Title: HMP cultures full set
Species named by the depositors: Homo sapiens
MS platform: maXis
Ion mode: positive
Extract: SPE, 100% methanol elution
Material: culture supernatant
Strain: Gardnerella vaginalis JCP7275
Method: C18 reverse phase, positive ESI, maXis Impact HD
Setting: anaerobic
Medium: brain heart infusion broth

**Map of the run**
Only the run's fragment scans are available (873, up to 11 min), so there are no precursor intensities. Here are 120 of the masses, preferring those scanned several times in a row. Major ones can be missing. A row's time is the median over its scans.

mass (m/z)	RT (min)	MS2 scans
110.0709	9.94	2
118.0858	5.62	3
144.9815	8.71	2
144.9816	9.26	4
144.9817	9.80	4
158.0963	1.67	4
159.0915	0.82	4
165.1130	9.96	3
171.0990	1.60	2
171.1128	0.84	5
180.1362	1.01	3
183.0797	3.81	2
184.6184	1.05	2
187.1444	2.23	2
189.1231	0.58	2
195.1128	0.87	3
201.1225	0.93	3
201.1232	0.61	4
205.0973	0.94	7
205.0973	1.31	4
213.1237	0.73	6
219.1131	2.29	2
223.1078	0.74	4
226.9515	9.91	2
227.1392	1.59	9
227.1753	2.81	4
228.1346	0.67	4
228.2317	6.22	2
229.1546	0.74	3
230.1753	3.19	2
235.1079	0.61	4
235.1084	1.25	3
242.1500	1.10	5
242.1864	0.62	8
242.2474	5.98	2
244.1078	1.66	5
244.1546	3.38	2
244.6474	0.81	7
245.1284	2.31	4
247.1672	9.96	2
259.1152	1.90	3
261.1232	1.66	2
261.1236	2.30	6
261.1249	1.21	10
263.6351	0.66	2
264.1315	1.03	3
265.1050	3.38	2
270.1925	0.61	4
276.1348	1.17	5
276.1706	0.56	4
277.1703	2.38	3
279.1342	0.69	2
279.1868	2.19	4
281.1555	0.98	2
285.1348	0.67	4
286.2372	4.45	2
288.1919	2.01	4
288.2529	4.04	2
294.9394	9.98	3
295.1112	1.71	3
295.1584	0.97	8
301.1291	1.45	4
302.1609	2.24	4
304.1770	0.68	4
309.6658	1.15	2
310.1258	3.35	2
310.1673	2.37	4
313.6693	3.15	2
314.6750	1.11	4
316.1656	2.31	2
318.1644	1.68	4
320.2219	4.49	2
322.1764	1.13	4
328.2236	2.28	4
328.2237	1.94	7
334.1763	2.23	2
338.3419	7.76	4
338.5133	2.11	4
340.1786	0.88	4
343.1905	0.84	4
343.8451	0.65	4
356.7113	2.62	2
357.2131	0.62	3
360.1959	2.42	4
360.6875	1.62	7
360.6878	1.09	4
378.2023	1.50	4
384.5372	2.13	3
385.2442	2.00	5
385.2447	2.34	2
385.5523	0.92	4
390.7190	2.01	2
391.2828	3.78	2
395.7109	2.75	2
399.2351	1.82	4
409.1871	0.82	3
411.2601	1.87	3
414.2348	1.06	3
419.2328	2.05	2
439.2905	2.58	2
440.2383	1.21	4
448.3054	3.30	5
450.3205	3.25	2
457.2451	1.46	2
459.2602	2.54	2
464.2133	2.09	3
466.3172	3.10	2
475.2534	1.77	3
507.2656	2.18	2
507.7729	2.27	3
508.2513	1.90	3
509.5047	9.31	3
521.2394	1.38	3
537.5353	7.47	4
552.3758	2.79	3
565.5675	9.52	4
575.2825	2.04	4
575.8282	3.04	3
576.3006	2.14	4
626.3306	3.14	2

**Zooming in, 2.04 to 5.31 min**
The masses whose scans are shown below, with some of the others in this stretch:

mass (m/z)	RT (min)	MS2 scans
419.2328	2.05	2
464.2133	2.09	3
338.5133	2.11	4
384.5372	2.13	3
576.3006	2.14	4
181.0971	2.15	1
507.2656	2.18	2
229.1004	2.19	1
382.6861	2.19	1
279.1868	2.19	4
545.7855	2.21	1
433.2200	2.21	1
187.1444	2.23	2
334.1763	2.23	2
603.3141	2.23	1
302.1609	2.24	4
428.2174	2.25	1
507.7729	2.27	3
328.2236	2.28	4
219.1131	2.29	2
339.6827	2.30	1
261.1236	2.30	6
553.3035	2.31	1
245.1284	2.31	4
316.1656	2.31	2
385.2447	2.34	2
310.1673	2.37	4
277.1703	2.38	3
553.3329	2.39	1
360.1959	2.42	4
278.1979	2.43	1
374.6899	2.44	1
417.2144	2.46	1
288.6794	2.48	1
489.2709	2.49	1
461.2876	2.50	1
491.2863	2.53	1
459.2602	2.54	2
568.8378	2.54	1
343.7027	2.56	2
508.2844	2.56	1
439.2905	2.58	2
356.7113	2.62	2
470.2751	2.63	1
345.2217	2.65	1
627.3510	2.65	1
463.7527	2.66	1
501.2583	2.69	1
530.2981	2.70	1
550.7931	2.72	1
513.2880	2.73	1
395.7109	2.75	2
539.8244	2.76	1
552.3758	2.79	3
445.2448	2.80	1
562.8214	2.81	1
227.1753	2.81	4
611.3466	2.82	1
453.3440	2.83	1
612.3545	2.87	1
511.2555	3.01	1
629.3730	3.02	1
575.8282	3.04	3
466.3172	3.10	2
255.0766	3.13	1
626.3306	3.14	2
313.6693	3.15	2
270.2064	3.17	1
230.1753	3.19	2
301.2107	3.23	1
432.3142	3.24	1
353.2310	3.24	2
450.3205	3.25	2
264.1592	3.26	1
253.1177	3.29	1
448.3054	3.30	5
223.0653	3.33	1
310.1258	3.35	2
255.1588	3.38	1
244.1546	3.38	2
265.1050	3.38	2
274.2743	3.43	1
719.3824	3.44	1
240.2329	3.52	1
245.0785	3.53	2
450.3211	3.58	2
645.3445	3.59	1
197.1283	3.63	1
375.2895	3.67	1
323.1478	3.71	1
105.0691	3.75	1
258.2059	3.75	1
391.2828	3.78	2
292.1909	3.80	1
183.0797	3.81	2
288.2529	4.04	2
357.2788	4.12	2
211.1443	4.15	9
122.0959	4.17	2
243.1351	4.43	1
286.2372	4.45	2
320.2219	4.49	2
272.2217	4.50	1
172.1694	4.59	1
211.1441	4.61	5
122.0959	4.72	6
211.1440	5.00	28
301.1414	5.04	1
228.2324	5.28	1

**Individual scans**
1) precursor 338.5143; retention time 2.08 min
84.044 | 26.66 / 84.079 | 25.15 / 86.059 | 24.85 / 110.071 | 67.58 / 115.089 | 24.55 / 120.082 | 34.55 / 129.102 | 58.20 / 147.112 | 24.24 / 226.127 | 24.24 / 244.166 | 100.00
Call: Fragments with one fitting formula: 86.059 C4H8NO+, 84.079 C5H10N+, 84.044 C4H6NO+. Commonly read as 84.079 (lysine or pipecolate immonium), 84.044 (glutamate or glutamine fragment), though other structures fit. No confident formula. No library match.

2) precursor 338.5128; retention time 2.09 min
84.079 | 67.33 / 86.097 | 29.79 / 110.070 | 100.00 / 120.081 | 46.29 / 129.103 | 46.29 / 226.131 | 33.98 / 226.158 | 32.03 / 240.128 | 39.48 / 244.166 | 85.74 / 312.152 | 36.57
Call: Fragments with one fitting formula: 86.097 C5H12N+. Commonly read as 86.097 (leucine or isoleucine immonium), though other structures fit. No confident formula. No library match.

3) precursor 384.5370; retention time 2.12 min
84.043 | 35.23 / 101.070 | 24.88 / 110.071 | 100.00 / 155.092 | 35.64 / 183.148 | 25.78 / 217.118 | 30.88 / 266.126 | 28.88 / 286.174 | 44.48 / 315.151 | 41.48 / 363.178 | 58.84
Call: Fragments with one fitting formula: 101.070 C4H9N2O+. No confident formula. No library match.

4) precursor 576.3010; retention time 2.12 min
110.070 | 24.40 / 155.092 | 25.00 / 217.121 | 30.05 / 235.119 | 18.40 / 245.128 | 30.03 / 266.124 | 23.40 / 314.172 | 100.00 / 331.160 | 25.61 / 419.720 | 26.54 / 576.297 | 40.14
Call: Likely formula C28H41N5O8 ([M+H]+, ion C28H42N5O8+). This scan alone may not settle the call. Confidence 0.70.
Peak assignments:
- 110.070 = C5H8N3+
- 155.092 = C6H11N4O+
- 217.121 = C14H17O2+
- 235.119 = C11H15N4O2+
- 245.128 = C14H17N2O2+
- 331.160 = C13H23N4O6+
- 576.297 = C28H42N5O8+ precursor

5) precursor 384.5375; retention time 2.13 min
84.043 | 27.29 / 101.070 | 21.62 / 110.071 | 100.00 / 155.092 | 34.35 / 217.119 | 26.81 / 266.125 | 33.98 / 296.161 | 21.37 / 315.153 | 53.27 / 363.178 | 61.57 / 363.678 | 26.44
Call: Fragments with one fitting formula: 101.070 C4H9N2O+. No confident formula. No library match.

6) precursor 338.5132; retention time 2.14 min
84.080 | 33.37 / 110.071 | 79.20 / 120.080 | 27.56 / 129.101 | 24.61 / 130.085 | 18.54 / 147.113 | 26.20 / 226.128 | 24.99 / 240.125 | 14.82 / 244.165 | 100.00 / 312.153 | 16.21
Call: Fragments with one fitting formula: 84.080 C5H10N+. Commonly read as 84.080 (lysine or pipecolate immonium), though other structures fit. No confident formula. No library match.

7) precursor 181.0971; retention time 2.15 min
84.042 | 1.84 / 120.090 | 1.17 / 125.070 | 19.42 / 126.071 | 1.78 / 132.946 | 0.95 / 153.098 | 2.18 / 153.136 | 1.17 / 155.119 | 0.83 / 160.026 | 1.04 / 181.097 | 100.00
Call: The ion is C9H13N2O2+. This scan alone may not settle the call. Confidence 0.95.
Peak assignments:
- 125.070 = C6H9N2O+
- 181.097 = C9H13N2O2+ precursor

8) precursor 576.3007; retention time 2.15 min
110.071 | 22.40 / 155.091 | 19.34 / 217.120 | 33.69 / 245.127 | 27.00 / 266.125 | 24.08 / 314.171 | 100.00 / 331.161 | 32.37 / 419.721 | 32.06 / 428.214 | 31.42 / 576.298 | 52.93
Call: Best ion formula, uncertain: C28H42N5O8+. This scan alone may not settle the call. Confidence 0.68.
Peak assignments:
- 110.071 = C5H8N3+
- 245.127 = C14H17N2O2+
- 266.125 = C11H16N5O3+
- 314.171 = C14H24N3O5+
- 331.161 = C13H23N4O6+
- 576.298 = C28H42N5O8+ precursor

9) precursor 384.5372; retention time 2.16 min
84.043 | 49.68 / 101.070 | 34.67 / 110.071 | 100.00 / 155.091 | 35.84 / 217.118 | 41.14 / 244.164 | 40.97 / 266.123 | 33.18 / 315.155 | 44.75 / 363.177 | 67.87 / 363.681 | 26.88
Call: Fragments with one fitting formula: 101.070 C4H9N2O+. No confident formula. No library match.

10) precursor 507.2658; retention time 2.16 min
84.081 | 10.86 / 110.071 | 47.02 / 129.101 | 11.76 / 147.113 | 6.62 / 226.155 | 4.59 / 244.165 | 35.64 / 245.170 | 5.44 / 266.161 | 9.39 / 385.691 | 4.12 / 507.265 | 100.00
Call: Fragments with one fitting formula: 84.081 C5H10N+. Commonly read as 84.081 (lysine or pipecolate immonium), though other structures fit. No confident formula. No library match.

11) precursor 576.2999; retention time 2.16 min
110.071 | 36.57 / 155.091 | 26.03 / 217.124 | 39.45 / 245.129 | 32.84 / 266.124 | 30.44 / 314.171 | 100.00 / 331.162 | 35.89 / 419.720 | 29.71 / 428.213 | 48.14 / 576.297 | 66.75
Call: Best ion formula, uncertain: C28H42N5O8+. This scan alone may not settle the call. Confidence 0.51.
Peak assignments:
- 110.071 = C5H8N3+
- 155.091 = C6H11N4O+
- 245.129 = C14H17N2O2+
- 314.171 = C14H24N3O5+
- 576.297 = C28H42N5O8+ precursor

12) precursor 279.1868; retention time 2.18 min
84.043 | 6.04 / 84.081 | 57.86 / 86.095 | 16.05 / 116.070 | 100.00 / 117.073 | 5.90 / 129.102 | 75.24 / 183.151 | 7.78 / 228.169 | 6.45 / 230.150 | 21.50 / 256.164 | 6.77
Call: Best ion formula, uncertain: C19H23N2+. This scan alone may not settle the call. Some main peaks are unassigned, so the spectrum may be mixed.

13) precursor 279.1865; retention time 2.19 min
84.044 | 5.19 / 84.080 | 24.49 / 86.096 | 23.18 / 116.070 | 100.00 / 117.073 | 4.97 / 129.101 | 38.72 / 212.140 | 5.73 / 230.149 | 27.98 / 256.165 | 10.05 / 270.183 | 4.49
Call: Best ion formula, uncertain: C19H23N2+. This scan alone may not settle the call. Some main peaks are unassigned, so the spectrum may be mixed.

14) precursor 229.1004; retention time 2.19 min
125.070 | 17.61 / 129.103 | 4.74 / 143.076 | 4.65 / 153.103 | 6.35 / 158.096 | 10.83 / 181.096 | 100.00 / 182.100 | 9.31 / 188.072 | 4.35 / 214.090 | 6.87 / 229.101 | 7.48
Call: Tentatively cyclo(methionylpropyl), CSCCC1NC(=O)C2CCCN2C1=O or a related isomer (C10H16N2O2S, [M+H]+). Confidence 0.62.
Peak assignments:
- 125.070 = C6H9N2O+
- 153.103 = C8H13N2O+
- 181.096 = C9H13N2O2+
- 188.072 = C8H14NO2S+
- 229.101 = C10H17N2O2S+ precursor

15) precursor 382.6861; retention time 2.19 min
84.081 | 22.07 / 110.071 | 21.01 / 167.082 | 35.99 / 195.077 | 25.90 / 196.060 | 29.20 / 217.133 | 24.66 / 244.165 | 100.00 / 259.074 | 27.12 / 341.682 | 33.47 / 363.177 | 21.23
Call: Fragments with one fitting formula: 84.081 C5H10N+. Commonly read as 84.081 (lysine or pipecolate immonium), though other structures fit. No confident formula. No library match.

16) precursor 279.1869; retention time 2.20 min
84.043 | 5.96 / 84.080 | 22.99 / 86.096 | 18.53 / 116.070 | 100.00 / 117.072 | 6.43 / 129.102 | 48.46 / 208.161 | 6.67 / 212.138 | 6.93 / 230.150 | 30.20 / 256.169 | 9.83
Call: Best ion formula, uncertain: C19H23N2+. This scan alone may not settle the call. Some main peaks are unassigned, so the spectrum may be mixed.

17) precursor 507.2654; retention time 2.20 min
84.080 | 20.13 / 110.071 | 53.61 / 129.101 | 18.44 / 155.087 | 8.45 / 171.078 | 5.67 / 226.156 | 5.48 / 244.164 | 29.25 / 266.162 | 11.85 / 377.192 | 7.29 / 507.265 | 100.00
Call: Fragments with one fitting formula: 84.080 C5H10N+. Commonly read as 84.080 (lysine or pipecolate immonium), though other structures fit. No confident formula. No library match.

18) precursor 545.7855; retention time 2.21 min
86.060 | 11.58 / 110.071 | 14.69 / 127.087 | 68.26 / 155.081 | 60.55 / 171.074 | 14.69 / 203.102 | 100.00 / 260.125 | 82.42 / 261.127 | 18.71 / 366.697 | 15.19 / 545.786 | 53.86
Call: Fragments with one fitting formula: 127.087 C6H11N2O+, 86.060 C4H8NO+. No confident formula. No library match.

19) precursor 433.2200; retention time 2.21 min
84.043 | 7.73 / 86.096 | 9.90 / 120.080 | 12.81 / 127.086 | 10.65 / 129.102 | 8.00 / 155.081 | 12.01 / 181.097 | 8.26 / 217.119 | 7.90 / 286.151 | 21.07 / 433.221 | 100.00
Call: Likely formula C20H28N6O5 ([M+H]+, ion C20H29N6O5+). This scan alone may not settle the call. Confidence 0.89.
Peak assignments:
- 86.096 = C5H12N+
- 127.086 = C6H11N2O+
- 129.102 = C6H13N2O+
- 155.081 = C7H11N2O2+
- 181.097 = C9H13N2O2+
- 286.151 = C11H20N5O4+
- 433.221 = C20H29N6O5+ precursor
Chance of each structure:
- N=C(N)NCCCC(NC(=O)C1CCC(=O)N1)C(=O)NC(Cc1ccccc1)C(=O)O as [M+H]+ (in silico), p=0.11
- Glu-Arg-Phe, NC(N)=NCCCC(NC(=O)C(N)CCC(=O)O)C(=O)NC(Cc1ccccc1)C(=O)O as [M+H-H2O]+, p=0.03
- none of these, p=0.86

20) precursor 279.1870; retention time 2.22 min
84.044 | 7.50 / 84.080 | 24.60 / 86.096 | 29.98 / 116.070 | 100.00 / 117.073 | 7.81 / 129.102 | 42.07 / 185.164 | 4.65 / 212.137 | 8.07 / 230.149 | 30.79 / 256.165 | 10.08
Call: Best ion formula, uncertain: C19H23N2+. This scan alone may not settle the call. Some main peaks are unassigned, so the spectrum may be mixed.

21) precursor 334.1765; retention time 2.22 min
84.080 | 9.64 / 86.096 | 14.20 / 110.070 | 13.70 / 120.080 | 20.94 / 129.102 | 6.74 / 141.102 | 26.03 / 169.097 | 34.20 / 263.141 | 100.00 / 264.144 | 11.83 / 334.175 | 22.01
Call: Likely Ala-Pro-Phe, CC(N)C(=O)N1CCCC1C(=O)NC(Cc1ccccc1)C(=O)O or a close isomer (C17H23N3O4, [M+H]+). Confidence 0.73.
Peak assignments:
- 84.080 = C5H10N+
- 86.096 = C5H12N+
- 110.070 = C5H8N3+
- 129.102 = C6H13N2O+
- 141.102 = C7H13N2O+
- 169.097 = C8H13N2O2+
- 263.141 = C17H17N3+•
- 334.175 = C17H24N3O4+ precursor

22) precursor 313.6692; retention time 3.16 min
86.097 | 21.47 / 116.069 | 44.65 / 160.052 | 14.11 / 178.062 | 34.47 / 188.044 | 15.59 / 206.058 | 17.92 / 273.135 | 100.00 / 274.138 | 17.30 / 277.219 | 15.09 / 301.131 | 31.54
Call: Fragments with one fitting formula: 86.097 C5H12N+. Commonly read as 86.097 (leucine or isoleucine immonium), though other structures fit. No confident formula. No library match.

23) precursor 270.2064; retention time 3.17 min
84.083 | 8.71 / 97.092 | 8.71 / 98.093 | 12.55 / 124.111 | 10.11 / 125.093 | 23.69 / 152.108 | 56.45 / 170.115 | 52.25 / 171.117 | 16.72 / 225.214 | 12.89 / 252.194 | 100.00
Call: The ion is C15H28NO3+. This scan alone may not settle the call.

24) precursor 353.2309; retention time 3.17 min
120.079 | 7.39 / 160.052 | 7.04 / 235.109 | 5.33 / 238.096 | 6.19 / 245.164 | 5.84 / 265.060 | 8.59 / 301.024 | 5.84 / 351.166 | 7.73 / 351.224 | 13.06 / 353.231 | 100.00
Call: No confident formula. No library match.

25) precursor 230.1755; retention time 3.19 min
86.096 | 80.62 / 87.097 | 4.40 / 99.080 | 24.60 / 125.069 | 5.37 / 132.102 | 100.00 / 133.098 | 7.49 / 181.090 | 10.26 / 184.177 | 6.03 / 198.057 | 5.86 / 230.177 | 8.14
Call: Likely formula C12H23NO3 ([M+H]+, ion C12H24NO3+). This scan alone may not settle the call. Confidence 0.92.
Peak assignments:
- 86.096 = C5H12N+
- 99.080 = C6H11O+
- 132.102 = C6H14NO2+

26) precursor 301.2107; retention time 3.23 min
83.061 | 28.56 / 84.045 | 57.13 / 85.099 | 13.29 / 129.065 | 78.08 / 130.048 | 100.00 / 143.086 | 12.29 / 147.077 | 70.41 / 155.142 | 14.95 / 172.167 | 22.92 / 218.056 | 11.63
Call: [M+H]+ of C15H28N2O4; best candidate, uncertain: Gln-C10:0, CCCCCCCCCC(=O)NC(CCC(N)=O)C(=O)O. Confidence 0.61.
Peak assignments:
- 83.061 = C4H7N2+
- 84.045 = C4H6NO+
- 129.065 = C5H9N2O2+
- 130.048 = C5H8NO3+
- 143.086 = C11H11+
- 147.077 = C5H11N2O3+
- 155.142 = C10H19O+
Chance of each structure for C15H28N2O4 [M+H]+:
- Gln-C10:0, CCCCCCCCCC(=O)NC(CCC(N)=O)C(=O)O, p=0.61
- 2-amino-5-(decanoylamino)-5-oxopentanoic acid, CCCCCCCCCC(=O)NC(=O)CCC(N)C(=O)O, p=0.04
- none of these, p=0.35

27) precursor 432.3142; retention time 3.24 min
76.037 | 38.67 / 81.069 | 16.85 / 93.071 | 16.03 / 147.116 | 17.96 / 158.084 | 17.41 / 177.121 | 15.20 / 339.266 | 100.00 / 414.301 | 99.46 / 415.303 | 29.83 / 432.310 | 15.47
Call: The ion is C26H42NO4+. This scan alone may not settle the call. Confidence 0.90.
Peak assignments:
- 81.069 = C6H9+
- 93.071 = C7H9+
- 147.116 = C11H15+
- 339.266 = C24H35O+
- 414.301 = C26H40NO3+
- 432.310 = C26H42NO4+ precursor

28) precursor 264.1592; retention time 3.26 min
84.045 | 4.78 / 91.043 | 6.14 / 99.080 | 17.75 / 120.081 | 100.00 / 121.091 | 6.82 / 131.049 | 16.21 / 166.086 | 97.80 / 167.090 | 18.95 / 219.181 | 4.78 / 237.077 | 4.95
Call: [M+H]+ of C15H21NO3; best candidate, uncertain: Phe-C6:0, CCCCCC(=O)NC(Cc1ccccc1)C(=O)O. Confidence 0.63.
Peak assignments:
- 84.045 = C4H6NO+
- 99.080 = C6H11O+
- 131.049 = C9H7O+
- 166.086 = C9H12NO2+
Chance of each structure for C15H21NO3 [M+H]+:
- Phe-C6:0, CCCCCC(=O)NC(Cc1ccccc1)C(=O)O, p=0.63
- 2-(4-methylpentanoylamino)-3-phenylpropanoic acid, CC(C)CCC(=O)NC(Cc1ccccc1)C(=O)O, p=0.07
- none of these, p=0.30

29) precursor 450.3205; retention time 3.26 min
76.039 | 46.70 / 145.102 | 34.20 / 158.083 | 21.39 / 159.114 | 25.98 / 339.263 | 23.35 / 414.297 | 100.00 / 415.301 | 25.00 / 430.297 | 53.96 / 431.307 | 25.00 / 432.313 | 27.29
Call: Likely glycodeoxycholic acid, CC(CCC(=O)NCC(=O)O)C1CCC2C3CCC4CC(O)CCC4(C)C3CC(O)C12C or a close isomer (C26H43NO5, [M+H]+).

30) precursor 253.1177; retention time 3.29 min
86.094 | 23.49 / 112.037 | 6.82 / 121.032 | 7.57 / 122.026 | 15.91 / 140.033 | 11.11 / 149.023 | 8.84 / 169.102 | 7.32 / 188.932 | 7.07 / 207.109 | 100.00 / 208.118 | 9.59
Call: Best ion formula, uncertain: C12H17N2O4+.

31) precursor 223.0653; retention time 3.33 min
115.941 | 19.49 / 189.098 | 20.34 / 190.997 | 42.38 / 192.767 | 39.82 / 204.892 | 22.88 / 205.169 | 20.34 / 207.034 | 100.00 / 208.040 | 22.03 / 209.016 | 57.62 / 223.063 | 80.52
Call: Likely siloxane background ion. This scan alone may not settle the call. Confidence 0.93.

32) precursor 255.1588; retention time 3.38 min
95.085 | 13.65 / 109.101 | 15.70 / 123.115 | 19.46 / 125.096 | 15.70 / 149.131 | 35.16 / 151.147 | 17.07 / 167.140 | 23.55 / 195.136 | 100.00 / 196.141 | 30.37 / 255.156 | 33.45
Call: Likely formula C14H22O4 ([M+H]+, ion C14H23O4+). Confidence 0.74.
Peak assignments:
- 95.085 = C7H11+
- 109.101 = C8H13+
- 125.096 = C8H13O+
- 149.131 = C11H17+
- 151.147 = C11H19+
- 195.136 = C12H19O2+
- 255.156 = C14H23O4+ precursor

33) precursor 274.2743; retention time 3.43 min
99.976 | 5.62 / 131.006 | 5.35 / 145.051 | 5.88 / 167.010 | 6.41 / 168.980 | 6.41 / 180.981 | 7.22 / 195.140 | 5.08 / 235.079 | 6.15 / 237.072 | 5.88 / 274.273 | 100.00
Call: Best ion formula, uncertain: C16H36NO2+.

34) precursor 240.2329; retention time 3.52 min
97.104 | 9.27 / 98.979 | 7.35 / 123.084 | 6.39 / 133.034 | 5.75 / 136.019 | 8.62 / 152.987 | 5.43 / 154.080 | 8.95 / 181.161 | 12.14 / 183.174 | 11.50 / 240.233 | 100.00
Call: Best ion formula, uncertain: C15H30NO+. This scan alone may not settle the call.

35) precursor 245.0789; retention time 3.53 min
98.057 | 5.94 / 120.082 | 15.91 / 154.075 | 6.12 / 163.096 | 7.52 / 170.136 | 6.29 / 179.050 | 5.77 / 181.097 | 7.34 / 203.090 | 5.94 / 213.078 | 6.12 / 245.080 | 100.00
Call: No confident formula. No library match.

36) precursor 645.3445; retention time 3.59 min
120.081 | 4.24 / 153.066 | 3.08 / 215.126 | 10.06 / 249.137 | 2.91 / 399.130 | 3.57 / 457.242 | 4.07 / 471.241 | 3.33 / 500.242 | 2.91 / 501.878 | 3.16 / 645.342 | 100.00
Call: No confident formula. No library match.

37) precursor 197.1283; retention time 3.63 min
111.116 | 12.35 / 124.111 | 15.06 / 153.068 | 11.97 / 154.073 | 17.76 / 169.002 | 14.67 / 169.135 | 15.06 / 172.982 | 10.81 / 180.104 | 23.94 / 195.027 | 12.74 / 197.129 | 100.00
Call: Likely formula C10H16N2O2 ([M+H]+, ion C10H17N2O2+).

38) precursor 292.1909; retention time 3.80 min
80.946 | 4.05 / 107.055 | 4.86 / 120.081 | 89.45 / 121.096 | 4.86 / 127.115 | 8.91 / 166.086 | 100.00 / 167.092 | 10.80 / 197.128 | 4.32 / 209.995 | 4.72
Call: Tentatively Phe-C8:0, CCCCCCCC(=O)NC(Cc1ccccc1)C(=O)O or a related isomer (C17H25NO3, [M+H]+). This scan alone may not settle the call. Confidence 0.67.
Peak assignments:
- 166.086 = C9H12NO2+
Chance of each structure for C17H25NO3 [M+H]+:
- Phe-C8:0, CCCCCCCC(=O)NC(Cc1ccccc1)C(=O)O, p=0.47
- none of these, p=0.53

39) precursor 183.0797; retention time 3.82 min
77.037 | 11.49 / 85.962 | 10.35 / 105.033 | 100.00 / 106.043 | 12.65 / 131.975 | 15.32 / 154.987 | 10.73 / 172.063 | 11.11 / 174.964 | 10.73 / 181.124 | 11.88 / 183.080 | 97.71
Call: Tentatively Benzophenone, O=C(c1ccccc1)c1ccccc1 or a related isomer (C13H10O, [M+H]+). Confidence 0.65.
Peak assignments:
- 105.033 = C7H5O+
- 183.080 = C13H11O+ precursor
Chance of each structure for C13H10O [M+H]+:
- Benzophenone, O=C(c1ccccc1)c1ccccc1, p=0.43
- none of these, p=0.57

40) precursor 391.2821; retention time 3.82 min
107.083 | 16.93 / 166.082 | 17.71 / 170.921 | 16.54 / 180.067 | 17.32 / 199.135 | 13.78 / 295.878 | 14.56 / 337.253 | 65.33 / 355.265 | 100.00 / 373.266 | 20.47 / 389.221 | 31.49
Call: No confident formula. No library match.

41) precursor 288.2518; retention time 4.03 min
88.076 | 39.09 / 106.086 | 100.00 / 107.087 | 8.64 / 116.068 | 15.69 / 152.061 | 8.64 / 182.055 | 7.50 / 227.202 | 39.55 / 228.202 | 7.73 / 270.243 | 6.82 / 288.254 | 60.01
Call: Tentatively Lauryl diethanolamide, CCCCCCCCCCCC(=O)N(CCO)CCO or a related isomer (C16H33NO3, [M+H]+). This scan alone may not settle the call. Confidence 0.55.
Peak assignments:
- 88.076 = C4H10NO+
- 106.086 = C4H12NO2+
- 270.243 = C16H32NO2+
- 288.254 = C16H34NO3+ precursor

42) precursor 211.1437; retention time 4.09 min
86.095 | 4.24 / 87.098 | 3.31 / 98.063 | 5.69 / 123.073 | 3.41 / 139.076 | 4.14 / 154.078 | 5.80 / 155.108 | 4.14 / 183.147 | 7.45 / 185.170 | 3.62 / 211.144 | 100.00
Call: The ion is C11H19N2O2+.

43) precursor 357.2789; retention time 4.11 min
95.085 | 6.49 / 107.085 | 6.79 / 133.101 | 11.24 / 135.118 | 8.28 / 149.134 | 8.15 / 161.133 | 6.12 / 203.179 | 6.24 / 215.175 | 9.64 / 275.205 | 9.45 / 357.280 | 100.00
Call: The ion is C24H37O2+.

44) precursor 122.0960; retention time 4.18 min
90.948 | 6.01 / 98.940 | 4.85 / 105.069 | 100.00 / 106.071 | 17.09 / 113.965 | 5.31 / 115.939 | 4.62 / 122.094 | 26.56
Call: The ion is C8H12N+. Confidence 0.97. Class: Benzene and substituted derivatives. This scan alone may not settle the call.
Peak assignments:
- 105.069 = C8H9+

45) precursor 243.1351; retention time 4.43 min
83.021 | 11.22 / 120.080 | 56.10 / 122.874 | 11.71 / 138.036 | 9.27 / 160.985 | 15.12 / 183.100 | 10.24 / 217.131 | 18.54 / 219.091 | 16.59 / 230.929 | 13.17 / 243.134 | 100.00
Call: Ranked ion formulas (unconfirmed): C11H19N2O4+ 0.09. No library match.

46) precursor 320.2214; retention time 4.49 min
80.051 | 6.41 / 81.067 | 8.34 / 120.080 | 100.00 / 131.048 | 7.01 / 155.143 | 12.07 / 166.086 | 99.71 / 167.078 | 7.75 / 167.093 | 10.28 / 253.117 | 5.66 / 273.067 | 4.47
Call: Likely Phe-C10:0, CCCCCCCCCC(=O)NC(Cc1ccccc1)C(=O)O (C19H29NO3, [M+H]+). Confidence 0.75. Class: Carboxylic acids and derivatives.
Peak assignments:
- 131.048 = C9H7O+
- 155.143 = C10H19O+ from *C(=O)CCCCCCCCC
- 166.086 = C9H12NO2+ from *NC(Cc1ccccc1)C(=O)O
- 167.093 = C9H13NO2+•
Chance of each structure for C19H29NO3 [M+H]+:
- Phe-C10:0, CCCCCCCCCC(=O)NC(Cc1ccccc1)C(=O)O, p=0.75
- none of these, p=0.25

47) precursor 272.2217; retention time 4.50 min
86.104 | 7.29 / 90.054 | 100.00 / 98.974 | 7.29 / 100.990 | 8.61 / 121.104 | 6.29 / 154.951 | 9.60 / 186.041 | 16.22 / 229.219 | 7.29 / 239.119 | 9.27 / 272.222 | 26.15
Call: Likely formula C15H29NO3 ([M+H]+, ion C15H30NO3+). Confidence 0.80. Class: Carboxylic acids and derivatives.
Peak assignments:
- 90.054 = C3H8NO2+
- 272.222 = C15H30NO3+ precursor

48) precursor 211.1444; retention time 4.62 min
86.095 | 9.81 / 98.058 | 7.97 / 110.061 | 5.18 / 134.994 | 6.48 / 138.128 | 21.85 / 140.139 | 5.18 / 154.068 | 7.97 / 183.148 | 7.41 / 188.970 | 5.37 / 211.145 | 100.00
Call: Tentatively Cyclo(proline-leucine), CC(C)CC1NC(=O)C2CCCN2C1=O or a related isomer (C11H18N2O2, [M+H]+).

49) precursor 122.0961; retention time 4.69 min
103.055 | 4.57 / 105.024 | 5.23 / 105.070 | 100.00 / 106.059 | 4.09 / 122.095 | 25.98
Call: The ion is C8H12N+. This scan alone may not settle the call. Confidence 0.94.
Peak assignments:
- 105.070 = C8H9+
- 122.095 = C8H12N+ precursor

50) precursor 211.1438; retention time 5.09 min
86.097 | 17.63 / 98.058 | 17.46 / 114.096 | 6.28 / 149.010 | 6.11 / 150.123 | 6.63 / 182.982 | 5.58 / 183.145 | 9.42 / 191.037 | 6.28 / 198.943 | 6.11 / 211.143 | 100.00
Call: Likely formula C11H18N2O2 ([M+H]+, ion C11H19N2O2+).

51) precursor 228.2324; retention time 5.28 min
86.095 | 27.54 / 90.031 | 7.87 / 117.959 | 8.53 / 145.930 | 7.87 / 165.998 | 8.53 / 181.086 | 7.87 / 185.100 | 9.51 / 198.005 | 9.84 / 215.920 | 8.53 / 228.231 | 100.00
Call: Best ion formula, uncertain: C14H30NO+.

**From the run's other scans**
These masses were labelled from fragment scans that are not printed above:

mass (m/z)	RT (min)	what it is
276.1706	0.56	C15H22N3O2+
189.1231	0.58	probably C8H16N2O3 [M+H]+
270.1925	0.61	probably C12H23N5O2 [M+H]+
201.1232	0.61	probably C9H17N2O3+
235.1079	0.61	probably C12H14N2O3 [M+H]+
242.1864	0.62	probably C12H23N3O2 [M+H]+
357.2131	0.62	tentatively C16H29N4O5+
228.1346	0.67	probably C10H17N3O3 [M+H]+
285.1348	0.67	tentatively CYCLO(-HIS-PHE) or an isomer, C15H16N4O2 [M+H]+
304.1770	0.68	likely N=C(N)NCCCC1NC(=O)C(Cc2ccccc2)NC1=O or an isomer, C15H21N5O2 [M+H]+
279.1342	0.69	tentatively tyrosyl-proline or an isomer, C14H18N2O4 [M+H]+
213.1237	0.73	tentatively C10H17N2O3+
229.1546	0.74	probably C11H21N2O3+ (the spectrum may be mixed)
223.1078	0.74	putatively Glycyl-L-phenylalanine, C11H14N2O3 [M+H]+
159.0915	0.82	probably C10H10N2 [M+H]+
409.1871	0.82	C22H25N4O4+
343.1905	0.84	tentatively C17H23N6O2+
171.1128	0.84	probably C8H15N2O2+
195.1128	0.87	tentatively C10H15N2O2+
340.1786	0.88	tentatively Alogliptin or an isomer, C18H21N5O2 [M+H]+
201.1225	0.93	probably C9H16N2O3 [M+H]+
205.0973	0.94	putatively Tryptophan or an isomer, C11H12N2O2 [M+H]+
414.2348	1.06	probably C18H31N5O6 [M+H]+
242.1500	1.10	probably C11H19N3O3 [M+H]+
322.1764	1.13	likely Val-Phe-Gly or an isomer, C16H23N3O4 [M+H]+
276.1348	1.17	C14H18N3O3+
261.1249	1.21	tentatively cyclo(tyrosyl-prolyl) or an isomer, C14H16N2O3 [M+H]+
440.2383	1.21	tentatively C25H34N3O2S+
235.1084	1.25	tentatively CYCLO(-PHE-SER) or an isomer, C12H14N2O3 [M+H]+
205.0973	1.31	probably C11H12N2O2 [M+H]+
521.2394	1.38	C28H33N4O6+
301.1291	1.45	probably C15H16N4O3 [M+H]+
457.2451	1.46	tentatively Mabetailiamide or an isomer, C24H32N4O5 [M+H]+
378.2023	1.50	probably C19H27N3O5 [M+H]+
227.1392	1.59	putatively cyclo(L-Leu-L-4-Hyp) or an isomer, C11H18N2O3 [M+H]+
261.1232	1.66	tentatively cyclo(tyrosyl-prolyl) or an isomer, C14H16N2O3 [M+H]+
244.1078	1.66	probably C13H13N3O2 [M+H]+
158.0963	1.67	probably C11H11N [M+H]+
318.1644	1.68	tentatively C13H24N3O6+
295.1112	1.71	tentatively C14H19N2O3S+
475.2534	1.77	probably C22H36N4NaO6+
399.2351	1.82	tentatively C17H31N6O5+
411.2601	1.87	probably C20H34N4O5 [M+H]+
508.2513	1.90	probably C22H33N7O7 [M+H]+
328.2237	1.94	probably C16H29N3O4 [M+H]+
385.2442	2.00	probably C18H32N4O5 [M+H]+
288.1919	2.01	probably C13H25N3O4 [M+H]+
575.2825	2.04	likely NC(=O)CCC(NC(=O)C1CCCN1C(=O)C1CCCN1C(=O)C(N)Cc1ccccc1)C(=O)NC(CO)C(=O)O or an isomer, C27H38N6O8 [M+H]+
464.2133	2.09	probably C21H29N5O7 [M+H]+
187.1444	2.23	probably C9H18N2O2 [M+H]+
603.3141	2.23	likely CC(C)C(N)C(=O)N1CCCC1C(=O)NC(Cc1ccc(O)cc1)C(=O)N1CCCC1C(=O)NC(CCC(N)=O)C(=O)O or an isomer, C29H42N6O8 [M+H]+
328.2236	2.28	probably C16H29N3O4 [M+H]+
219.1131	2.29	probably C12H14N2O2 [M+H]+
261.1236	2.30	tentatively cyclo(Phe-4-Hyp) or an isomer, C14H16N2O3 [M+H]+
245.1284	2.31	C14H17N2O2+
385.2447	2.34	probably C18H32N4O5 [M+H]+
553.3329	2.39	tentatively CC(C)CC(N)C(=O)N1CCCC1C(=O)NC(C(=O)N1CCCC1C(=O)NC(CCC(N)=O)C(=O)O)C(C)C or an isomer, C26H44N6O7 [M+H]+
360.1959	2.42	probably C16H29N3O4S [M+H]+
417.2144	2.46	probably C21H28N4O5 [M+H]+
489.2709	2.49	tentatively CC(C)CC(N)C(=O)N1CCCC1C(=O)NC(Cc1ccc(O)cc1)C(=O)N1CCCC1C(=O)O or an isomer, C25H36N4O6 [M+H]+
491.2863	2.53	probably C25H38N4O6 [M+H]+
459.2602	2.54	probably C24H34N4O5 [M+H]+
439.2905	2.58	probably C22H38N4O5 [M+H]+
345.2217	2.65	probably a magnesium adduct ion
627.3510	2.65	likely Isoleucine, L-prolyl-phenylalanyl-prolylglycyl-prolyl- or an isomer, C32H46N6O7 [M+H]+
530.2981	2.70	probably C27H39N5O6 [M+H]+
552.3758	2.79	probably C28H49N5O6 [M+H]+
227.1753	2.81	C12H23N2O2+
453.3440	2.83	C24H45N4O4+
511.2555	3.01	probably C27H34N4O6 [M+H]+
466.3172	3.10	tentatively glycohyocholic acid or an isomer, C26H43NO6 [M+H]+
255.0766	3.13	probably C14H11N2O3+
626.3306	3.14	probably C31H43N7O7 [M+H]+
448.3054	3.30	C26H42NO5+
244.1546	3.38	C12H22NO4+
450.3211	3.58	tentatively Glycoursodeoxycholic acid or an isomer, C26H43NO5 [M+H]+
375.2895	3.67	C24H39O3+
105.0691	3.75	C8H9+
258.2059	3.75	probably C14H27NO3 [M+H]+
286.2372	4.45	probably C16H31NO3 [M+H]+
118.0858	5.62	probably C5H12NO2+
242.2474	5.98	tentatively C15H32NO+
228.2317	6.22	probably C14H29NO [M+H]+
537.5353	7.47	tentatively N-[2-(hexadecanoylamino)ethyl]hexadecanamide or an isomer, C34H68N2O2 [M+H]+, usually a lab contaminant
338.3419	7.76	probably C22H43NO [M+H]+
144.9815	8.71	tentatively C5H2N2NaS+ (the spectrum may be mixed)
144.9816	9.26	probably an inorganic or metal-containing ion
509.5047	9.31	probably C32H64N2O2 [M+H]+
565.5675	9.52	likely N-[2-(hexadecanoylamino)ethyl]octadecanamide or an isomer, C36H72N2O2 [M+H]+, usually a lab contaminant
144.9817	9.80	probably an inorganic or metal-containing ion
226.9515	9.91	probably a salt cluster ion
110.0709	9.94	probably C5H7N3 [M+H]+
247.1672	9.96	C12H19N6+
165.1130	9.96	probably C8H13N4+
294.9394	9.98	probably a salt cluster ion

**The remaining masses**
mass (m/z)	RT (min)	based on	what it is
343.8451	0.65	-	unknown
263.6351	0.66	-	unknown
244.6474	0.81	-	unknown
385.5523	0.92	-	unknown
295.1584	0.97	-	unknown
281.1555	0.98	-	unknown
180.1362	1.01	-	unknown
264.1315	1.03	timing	probably [M+Na]+ of the molecule that gives 242.1500 (C11H19N3O3)
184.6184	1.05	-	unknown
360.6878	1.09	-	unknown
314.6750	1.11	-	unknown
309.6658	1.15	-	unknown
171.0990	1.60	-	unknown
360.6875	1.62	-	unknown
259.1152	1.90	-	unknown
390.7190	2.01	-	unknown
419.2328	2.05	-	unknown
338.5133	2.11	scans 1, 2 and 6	unknown
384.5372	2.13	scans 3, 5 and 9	unknown
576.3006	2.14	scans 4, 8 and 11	probably C28H41N5O8 [M+H]+
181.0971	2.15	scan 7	probably C9H13N2O2+
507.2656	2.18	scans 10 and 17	unknown
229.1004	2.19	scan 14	tentatively cyclo(methionylpropyl) or an isomer, C10H16N2O2S [M+H]+
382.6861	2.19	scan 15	unknown
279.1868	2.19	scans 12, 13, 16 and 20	tentatively C19H23N2+ (the spectrum may be mixed)
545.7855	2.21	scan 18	unknown
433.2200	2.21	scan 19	probably C20H28N6O5 [M+H]+
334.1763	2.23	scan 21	likely Ala-Pro-Phe or an isomer, C17H23N3O4 [M+H]+
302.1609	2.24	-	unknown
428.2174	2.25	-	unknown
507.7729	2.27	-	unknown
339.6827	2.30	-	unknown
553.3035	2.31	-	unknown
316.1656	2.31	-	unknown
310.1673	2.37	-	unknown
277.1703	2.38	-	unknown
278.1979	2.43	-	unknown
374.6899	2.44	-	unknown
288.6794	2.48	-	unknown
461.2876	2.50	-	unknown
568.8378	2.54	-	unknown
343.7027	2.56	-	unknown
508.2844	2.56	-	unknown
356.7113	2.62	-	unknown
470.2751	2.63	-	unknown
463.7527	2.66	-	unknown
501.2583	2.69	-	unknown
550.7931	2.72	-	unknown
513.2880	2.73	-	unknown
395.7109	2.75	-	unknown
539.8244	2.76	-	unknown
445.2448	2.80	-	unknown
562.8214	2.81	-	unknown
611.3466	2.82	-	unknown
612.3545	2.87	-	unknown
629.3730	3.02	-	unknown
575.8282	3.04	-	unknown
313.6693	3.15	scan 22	unknown
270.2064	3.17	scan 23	probably C15H28NO3+
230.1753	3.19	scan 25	probably C12H23NO3 [M+H]+
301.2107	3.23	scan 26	tentatively Gln-C10:0, C15H28N2O4 [M+H]+
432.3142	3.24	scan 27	probably C26H42NO4+
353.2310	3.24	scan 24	unknown
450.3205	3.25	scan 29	likely glycodeoxycholic acid or an isomer, C26H43NO5 [M+H]+
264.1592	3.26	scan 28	tentatively Phe-C6:0, C15H21NO3 [M+H]+
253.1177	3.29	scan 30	tentatively C12H17N2O4+
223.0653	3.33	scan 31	probably a siloxane background ion
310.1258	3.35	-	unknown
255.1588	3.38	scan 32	probably C14H22O4 [M+H]+
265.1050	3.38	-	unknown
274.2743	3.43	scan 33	tentatively C16H36NO2+
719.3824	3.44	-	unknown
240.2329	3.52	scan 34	tentatively C15H30NO+
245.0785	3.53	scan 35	unknown
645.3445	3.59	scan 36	unknown
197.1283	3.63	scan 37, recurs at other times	probably C10H16N2O2 [M+H]+ (perhaps background, or a peak's tail)
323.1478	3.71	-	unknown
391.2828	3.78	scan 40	unknown
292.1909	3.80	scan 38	tentatively Phe-C8:0 or an isomer, C17H25NO3 [M+H]+
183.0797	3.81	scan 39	tentatively Benzophenone or an isomer, C13H10O [M+H]+, usually a lab contaminant
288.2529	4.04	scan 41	tentatively Lauryl diethanolamide or an isomer, C16H33NO3 [M+H]+, usually a lab contaminant
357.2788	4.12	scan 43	probably C24H37O2+
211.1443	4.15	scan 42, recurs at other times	probably C11H19N2O2+ (perhaps background, or a peak's tail)
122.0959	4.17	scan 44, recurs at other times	probably C8H12N+ (perhaps background, or a peak's tail)
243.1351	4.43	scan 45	unknown
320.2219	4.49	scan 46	likely Phe-C10:0, C19H29NO3 [M+H]+
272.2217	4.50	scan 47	probably C15H29NO3 [M+H]+
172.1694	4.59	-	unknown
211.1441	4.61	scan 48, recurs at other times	tentatively Cyclo(proline-leucine) or an isomer, C11H18N2O2 [M+H]+ (perhaps background, or a peak's tail)
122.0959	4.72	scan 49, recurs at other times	probably C8H12N+ (perhaps background, or a peak's tail)
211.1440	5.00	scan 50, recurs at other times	probably C11H18N2O2 [M+H]+ (perhaps background, or a peak's tail)
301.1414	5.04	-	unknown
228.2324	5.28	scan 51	tentatively C14H30NO+

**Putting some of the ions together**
- At 1.10 min, 2 masses probably come from one molecule, C11H19N3O3: 242.1500 [M+H]+ and 264.1315 [M+Na]+.